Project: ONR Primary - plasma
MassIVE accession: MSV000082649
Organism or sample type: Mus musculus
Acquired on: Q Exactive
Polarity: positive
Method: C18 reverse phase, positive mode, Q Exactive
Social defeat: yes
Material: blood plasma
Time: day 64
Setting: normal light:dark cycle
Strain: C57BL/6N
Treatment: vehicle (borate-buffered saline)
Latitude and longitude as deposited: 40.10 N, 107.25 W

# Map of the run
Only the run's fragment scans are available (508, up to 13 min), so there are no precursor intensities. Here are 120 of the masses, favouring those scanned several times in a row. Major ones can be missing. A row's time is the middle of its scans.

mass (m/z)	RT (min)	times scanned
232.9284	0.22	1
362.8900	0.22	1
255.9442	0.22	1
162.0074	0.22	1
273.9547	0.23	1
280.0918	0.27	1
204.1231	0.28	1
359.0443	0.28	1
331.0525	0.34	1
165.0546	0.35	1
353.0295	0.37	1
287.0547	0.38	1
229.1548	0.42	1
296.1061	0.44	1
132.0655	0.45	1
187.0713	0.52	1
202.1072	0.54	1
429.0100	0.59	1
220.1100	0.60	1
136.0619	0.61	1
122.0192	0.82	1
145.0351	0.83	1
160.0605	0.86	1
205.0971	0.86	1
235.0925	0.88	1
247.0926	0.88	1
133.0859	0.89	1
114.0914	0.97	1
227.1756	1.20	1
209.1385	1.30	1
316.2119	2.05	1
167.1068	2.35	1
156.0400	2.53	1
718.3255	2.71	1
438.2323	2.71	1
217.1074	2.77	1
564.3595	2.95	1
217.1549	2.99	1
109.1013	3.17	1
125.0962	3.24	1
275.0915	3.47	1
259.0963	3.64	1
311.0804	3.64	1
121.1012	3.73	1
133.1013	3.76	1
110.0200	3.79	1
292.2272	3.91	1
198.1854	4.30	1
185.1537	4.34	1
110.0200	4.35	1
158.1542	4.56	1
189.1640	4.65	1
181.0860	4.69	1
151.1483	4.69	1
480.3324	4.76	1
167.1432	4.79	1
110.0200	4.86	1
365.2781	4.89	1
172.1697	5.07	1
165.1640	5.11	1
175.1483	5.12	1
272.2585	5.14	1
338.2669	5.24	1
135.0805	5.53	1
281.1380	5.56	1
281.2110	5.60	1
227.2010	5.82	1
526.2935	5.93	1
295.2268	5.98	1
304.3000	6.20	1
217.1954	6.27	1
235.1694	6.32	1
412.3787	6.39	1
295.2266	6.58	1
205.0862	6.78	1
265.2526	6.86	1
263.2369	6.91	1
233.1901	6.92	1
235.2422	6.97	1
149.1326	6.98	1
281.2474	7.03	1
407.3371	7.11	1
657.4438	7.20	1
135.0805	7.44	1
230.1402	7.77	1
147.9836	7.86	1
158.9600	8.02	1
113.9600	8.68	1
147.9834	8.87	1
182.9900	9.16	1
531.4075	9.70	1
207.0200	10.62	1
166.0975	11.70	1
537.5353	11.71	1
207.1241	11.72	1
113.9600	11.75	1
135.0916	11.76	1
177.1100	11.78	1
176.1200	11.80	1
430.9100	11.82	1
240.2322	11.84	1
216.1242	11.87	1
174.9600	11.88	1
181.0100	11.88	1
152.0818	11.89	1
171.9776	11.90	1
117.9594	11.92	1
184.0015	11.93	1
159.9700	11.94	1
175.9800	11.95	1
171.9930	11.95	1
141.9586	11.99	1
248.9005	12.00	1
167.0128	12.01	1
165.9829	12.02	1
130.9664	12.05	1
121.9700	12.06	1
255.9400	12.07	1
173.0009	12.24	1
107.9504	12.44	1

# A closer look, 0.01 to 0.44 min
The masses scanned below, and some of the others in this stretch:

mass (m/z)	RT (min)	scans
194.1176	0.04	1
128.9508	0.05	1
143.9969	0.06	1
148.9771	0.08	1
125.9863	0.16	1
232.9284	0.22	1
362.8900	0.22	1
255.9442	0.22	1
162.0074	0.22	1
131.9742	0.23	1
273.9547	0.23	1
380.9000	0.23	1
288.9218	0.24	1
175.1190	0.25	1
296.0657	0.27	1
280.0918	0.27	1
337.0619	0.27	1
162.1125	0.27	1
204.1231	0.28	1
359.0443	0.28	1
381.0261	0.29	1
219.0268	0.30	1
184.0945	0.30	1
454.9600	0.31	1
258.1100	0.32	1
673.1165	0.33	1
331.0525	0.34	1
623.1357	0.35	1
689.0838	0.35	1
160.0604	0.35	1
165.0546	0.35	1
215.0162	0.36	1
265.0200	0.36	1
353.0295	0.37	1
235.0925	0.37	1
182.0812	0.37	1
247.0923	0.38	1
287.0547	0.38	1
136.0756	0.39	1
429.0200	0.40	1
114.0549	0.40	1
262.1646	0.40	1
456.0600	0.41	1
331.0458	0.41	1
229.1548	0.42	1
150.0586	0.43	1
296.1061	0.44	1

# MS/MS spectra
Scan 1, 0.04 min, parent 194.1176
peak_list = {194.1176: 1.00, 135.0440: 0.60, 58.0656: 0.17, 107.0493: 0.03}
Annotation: [M]+ of C11H16NO2; best candidate, uncertain: (4-carboxyphenyl)methyl-trimethylazanium, C[N+](C)(C)Cc1ccc(C(=O)O)cc1. (p = 0.58).
Annotated peaks: 194.1176 C11H16NO2+ precursor | 135.0440 C8H7O2+ (C3H9N lost) | 107.0493 C7H7O+ (C4H9NO lost) | 58.0656 C3H8N+ (C8H8O2 lost)
Possible structures for C11H16NO2 [M]+ (probability): 0.58 (4-carboxyphenyl)methyl-trimethylazanium, C[N+](C)(C)Cc1ccc(C(=O)O)cc1 | 0.06 (3-carboxyphenyl)methyl-trimethylazanium, C[N+](C)(C)Cc1cccc(C(=O)O)c1 | 0.36 something else

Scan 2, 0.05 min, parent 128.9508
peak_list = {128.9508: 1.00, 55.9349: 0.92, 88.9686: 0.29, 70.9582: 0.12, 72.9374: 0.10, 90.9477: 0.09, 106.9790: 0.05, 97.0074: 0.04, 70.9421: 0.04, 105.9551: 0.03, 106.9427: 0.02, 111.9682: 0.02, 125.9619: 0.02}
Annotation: Likely inorganic or metal-containing ion. (p = 0.80)

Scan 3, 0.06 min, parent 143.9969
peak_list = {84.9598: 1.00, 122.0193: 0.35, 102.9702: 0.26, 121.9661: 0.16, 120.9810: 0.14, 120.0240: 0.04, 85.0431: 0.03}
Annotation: Likely inorganic or metal-containing ion. (p = 0.80)

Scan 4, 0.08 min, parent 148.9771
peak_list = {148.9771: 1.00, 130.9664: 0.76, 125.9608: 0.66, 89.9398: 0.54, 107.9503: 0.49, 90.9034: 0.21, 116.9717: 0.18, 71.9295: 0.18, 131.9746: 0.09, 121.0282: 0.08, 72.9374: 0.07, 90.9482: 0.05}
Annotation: Likely inorganic or metal-containing ion. (p = 0.80)

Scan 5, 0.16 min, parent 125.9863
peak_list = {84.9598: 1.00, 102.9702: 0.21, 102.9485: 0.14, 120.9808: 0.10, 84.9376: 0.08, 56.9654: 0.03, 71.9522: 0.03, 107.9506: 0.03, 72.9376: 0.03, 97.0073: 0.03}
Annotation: Likely inorganic or metal-containing ion. (p = 0.80)

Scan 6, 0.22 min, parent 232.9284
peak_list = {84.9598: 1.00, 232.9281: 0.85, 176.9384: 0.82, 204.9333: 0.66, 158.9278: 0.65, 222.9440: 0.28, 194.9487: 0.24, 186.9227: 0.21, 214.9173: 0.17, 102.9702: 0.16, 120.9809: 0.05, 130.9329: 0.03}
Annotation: Likely inorganic or metal-containing ion. (p = 0.80)

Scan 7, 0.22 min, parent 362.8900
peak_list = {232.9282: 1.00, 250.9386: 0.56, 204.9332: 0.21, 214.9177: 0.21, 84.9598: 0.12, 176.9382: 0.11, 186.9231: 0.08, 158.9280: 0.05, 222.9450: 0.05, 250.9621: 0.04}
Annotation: Likely inorganic or metal-containing ion. (p = 0.80)

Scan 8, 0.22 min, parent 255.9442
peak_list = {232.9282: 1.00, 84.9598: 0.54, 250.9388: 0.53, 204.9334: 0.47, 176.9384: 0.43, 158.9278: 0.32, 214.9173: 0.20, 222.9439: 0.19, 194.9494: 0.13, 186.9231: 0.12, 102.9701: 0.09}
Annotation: Likely inorganic or metal-containing ion. (p = 0.80)

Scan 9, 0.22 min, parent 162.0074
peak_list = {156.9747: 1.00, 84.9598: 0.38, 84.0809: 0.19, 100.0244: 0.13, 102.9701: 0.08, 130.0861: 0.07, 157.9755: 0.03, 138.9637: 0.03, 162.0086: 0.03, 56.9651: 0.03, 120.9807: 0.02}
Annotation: Likely inorganic or metal-containing ion. (p = 0.80)

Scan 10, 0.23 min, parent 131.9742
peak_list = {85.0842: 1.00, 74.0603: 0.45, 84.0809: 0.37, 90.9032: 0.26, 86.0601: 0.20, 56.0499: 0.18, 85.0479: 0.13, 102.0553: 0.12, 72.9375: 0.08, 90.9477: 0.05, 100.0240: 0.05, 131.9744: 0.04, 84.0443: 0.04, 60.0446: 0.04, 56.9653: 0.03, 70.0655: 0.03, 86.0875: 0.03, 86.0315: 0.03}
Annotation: Likely inorganic or metal-containing ion. This scan alone may not settle the call. (p = 0.78)

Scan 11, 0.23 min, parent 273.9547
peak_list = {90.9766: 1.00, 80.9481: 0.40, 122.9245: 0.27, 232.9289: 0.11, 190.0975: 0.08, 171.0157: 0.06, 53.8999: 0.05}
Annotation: Likely inorganic or metal-containing ion. (p = 0.80)

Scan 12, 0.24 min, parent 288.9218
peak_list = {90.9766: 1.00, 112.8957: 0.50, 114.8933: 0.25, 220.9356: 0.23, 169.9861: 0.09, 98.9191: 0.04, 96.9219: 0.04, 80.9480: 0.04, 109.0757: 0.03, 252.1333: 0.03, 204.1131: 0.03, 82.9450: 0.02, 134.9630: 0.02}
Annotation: Likely inorganic or metal-containing ion. (p = 0.80)

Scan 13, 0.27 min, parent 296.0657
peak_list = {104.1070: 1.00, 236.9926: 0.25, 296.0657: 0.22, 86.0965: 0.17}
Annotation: Likely Glycero-3-phosphocholine, C[N+](C)(C)CCOP(=O)([O-])OCC(O)CO (C8H20NO6P, [M+K]+). (p = 0.87). Class: Glycerophospholipids.
Annotated peaks: 296.0657 C8H20KNO6P+ precursor | 236.9926 C5H11KO6P+ from *CCOP(=O)([O-])OCC(O)CO | 104.1070 C5H14NO+ choline | 86.0965 C5H12N+
Possible structures for C8H20NO6P [M+K]+ (probability): 0.87 Glycero-3-phosphocholine, C[N+](C)(C)CCOP(=O)([O-])OCC(O)CO | 0.13 something else

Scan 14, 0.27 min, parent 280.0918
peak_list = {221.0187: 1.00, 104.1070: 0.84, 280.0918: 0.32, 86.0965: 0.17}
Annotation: Comes out with scan 13, and the two masses fit one molecule, C8H20NO6P, as [M+K]+ there and [M+Na]+ here. C8H20NO6P, seen as [M+Na]+; assigned to Glycero-3-phosphocholine, C[N+](C)(C)CCOP(=O)([O-])OCC(O)CO. (p = 0.98). Class: Glycerophospholipids.
Annotated peaks: 280.0918 C8H20NNaO6P+ precursor | 221.0187 C5H11NaO6P+ from *CCOP(=O)([O-])OCC(O)CO | 104.1070 C5H14NO+ choline | 86.0965 C5H12N+ (C3H8NaO6P lost)
Possible structures for C8H20NO6P [M+Na]+ (probability): 0.98 Glycero-3-phosphocholine, C[N+](C)(C)CCOP(=O)([O-])OCC(O)CO | 0.02 something else

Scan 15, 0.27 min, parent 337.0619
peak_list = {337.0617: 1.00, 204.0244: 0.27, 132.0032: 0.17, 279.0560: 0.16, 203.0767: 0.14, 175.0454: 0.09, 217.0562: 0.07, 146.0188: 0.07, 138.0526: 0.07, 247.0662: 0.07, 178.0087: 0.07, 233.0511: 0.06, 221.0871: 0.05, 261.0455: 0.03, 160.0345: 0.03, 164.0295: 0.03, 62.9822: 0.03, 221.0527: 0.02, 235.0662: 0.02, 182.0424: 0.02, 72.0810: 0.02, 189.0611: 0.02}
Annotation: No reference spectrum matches. Tentative formulas, best first: C16H14N2NaO3S+ 0.10. Low-mass fragments fit 72.0810 C4H10N+.

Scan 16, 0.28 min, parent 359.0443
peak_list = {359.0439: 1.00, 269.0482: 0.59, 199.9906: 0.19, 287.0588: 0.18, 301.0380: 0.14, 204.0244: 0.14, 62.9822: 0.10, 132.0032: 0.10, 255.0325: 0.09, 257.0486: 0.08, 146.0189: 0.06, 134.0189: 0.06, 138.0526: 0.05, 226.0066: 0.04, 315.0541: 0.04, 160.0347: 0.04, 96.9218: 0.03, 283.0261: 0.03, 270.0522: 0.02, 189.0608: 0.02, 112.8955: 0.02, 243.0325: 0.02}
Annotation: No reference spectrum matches. Tentative formulas, best first: C15H11N4O5S+ 0.53. The first would be C15H10N4O5S as [M+H]+. Assuming C15H11N4O5S+: fragment formulas: 315.0541 C14H11N4O3S+, 301.0380 C13H9N4O3S+, 287.0588 C13H11N4O2S+, 269.0482 C13H9N4OS+, 257.0486 C12H9N4OS+, 146.0189 C3H4N3O4+.

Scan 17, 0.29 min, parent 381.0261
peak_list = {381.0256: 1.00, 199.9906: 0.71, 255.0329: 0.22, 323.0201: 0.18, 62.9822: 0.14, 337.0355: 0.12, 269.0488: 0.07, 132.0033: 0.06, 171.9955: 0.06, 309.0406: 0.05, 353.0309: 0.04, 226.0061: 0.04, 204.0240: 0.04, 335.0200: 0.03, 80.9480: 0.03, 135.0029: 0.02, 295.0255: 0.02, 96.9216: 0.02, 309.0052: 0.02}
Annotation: Ion formula probably C14H10ClF4N2O4+. (p = 0.64).
Annotated peaks: 381.0256 C14H10ClF4N2O4+ precursor | 353.0309 C13H10ClF4N2O3+ (CO lost) | 337.0355 C13H10ClF4N2O2+ (CO2 lost) | 335.0200 C13H8ClF4N2O2+ (CH2O2 lost) | 323.0201 C12H8ClF4N2O2+ (C2H2O2 lost) | 309.0406 C12H10ClF4N2O+ (C2O3 lost) | 269.0488 C12H9F2NO4+• | 255.0329 C11H9ClFN2O2+ (C3HF3O2 lost) | 226.0061 C10H6ClFNO2+ (C4H4F3NO2 lost)
Possible structures for C14H9ClF4N2O4 [M+H]+ (probability): 0.23 flufenpyr, Cc1c(C(F)(F)F)cnn(-c2cc(OCC(=O)O)c(Cl)cc2F)c1=O | 0.77 something else

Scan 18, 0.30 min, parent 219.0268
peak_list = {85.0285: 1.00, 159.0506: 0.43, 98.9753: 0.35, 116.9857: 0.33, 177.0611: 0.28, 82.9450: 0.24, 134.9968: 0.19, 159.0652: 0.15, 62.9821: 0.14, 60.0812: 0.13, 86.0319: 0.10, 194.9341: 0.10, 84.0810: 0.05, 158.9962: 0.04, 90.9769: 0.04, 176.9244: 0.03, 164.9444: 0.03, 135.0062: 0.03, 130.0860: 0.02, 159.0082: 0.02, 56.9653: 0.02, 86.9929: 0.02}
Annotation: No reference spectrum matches. No formula scored well. Low-mass fragments fit 85.0285 C4H5O2+. Possible markers: 85.0285 (the acylcarnitine marker).

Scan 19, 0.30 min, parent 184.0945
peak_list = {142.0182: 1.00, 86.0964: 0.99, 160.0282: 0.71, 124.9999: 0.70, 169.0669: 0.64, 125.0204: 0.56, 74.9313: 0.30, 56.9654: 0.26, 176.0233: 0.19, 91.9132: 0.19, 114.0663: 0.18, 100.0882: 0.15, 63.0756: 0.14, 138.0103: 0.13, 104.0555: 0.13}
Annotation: The ion is C7H15NNaO3+. This scan alone may not settle the call.

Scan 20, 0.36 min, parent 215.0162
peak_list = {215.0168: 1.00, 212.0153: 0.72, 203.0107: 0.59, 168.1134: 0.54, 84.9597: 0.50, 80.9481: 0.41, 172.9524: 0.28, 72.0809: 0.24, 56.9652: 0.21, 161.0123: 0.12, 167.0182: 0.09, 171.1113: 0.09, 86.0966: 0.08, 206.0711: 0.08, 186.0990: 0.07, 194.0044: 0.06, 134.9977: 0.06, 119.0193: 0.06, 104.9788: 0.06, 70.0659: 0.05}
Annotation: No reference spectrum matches. No formula scored well.

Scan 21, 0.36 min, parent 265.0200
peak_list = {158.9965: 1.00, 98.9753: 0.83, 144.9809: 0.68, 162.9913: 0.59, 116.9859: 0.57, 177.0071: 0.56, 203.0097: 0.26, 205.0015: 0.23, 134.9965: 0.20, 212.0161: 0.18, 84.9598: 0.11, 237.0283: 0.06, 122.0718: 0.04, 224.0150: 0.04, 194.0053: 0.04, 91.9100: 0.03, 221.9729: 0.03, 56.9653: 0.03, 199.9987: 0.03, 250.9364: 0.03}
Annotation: Probably not a sample metabolite as such: calcium adduct ion, CaC5H14O8Na+. (p = 0.74)

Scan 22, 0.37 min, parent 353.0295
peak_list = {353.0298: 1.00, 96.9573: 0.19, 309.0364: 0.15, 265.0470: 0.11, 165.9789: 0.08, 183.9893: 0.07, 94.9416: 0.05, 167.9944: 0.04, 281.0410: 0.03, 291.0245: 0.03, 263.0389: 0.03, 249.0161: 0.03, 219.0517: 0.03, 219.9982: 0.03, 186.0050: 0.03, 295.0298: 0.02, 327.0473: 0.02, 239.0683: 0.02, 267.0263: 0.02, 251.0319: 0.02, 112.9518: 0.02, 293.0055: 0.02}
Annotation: Probably not a sample metabolite as such: calcium adduct ion, CaC13H12N3O5Na+. (p = 0.70)

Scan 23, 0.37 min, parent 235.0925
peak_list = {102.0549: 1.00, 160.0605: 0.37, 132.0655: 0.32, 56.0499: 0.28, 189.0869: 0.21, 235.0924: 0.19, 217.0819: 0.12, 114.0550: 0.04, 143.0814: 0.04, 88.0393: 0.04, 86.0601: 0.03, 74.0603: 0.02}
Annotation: Likely Ethylenediaminetriacetic acid, O=C(O)CNCCN(CC(=O)O)CC(=O)O (C8H14N2O6, [M+H]+). (p = 0.71). Class: Carboxylic acids and derivatives.
Annotated peaks: 235.0924 C8H15N2O6+ precursor | 217.0819 C8H13N2O5+ (H2O lost) | 189.0869 C7H13N2O4+ (CH2O2 lost) | 160.0605 C6H10NO4+ from *CCN(CC(=O)O)CC(=O)O | 132.0655 C5H10NO3+ (C3H5NO3 lost) | 102.0549 C4H8NO2+ from *CCNCC(=O)O | 56.0499 C3H6N+ (C5H9NO6 lost)
Possible structures for C8H14N2O6 [M+H]+ (probability): 0.71 Ethylenediaminetriacetic acid, O=C(O)CNCCN(CC(=O)O)CC(=O)O | 0.29 something else

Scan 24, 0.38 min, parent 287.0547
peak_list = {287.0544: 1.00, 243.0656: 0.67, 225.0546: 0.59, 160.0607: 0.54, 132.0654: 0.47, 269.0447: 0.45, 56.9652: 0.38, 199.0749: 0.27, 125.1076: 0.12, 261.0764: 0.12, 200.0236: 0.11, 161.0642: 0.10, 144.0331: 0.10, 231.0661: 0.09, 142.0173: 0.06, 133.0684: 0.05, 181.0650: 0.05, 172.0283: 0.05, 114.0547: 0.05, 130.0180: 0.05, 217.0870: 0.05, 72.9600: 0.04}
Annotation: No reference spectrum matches. No formula scored well. Mass differences fit H2O to 269.0447, CO2 to 243.0656. Low-mass fragments fit 160.0607 C6H10NO4+, 132.0654 C5H10NO3+, 114.0547 C5H8NO2+.

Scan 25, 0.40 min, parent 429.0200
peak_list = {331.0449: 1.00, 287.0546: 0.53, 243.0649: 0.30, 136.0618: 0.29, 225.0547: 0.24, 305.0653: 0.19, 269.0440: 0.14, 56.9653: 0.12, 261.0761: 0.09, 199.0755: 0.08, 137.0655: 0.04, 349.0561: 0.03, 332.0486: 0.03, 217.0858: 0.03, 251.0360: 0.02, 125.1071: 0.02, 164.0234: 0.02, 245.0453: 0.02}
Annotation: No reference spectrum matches. Tentative formulas, best first: C10H15N4O11P2+ 0.30. Low-mass fragments fit 136.0618 C5H6N5+. Possible markers: 136.0618 (protonated adenine).

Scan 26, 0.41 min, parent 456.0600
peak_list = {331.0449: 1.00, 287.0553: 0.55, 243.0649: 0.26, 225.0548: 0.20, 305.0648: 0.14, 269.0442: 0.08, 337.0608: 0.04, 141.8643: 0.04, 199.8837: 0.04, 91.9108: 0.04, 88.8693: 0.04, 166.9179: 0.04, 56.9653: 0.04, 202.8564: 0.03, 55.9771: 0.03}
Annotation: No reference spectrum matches. Tentative formulas, best first: C18H18NO11S+ 0.38.

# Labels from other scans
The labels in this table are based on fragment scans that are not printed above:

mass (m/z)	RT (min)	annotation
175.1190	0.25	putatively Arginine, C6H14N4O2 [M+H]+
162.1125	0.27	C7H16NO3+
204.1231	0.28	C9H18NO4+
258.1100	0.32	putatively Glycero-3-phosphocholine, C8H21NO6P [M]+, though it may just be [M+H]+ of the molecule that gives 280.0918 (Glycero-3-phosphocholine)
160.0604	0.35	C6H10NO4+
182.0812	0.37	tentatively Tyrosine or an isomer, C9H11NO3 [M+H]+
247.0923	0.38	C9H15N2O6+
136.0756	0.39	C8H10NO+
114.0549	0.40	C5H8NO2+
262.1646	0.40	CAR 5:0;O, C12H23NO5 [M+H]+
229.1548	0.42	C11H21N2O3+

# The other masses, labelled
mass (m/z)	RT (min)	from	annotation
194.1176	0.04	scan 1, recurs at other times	tentatively (4-carboxyphenyl)methyl-trimethylazanium, C11H16NO2 [M]+, usually a lab contaminant (perhaps background, or a peak's tail)
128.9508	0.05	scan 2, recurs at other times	probably an inorganic or metal-containing ion (perhaps background, or a peak's tail)
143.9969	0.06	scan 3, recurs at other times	probably an inorganic or metal-containing ion (perhaps background, or a peak's tail)
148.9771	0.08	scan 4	probably an inorganic or metal-containing ion
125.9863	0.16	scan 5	probably an inorganic or metal-containing ion
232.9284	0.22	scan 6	probably an inorganic or metal-containing ion
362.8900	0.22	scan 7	probably an inorganic or metal-containing ion
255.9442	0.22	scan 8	probably an inorganic or metal-containing ion
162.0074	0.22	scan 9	probably an inorganic or metal-containing ion
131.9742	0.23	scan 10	probably an inorganic or metal-containing ion
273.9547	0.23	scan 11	probably an inorganic or metal-containing ion
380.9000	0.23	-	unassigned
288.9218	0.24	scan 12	probably an inorganic or metal-containing ion
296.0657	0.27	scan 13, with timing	probably [M+K]+ of the molecule that gives 280.0918 (Glycero-3-phosphocholine)
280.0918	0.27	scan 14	Glycero-3-phosphocholine, C8H20NO6P [M+Na]+
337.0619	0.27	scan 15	unassigned
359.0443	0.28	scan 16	unassigned
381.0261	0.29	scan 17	tentatively C14H10ClF4N2O4+
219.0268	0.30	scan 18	unassigned
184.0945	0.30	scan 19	probably C7H15NNaO3+
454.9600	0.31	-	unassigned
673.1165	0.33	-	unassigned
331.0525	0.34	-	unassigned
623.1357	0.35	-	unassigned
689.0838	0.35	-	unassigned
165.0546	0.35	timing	probably [M+H-NH3]+ of the molecule that gives 182.0812 (tentatively Tyrosine or an isomer)
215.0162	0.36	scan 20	unassigned
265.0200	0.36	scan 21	probably a calcium adduct ion
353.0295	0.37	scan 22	probably a calcium adduct ion
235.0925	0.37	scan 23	likely Ethylenediaminetriacetic acid, C8H14N2O6 [M+H]+
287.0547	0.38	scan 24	unassigned
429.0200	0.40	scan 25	unassigned
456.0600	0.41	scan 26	unassigned
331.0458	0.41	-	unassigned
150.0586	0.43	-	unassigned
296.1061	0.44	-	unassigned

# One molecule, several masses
- At 0.27 min, 2 masses probably come from one molecule, Glycero-3-phosphocholine (C8H20NO6P): 280.0918 [M+Na]+ and 296.0657 [M+K]+.
- At 0.37 min, 2 masses probably come from one molecule, tentatively Tyrosine or an isomer (C9H11NO3): 182.0812 [M+H]+ and 165.0546 [M+H-NH3]+.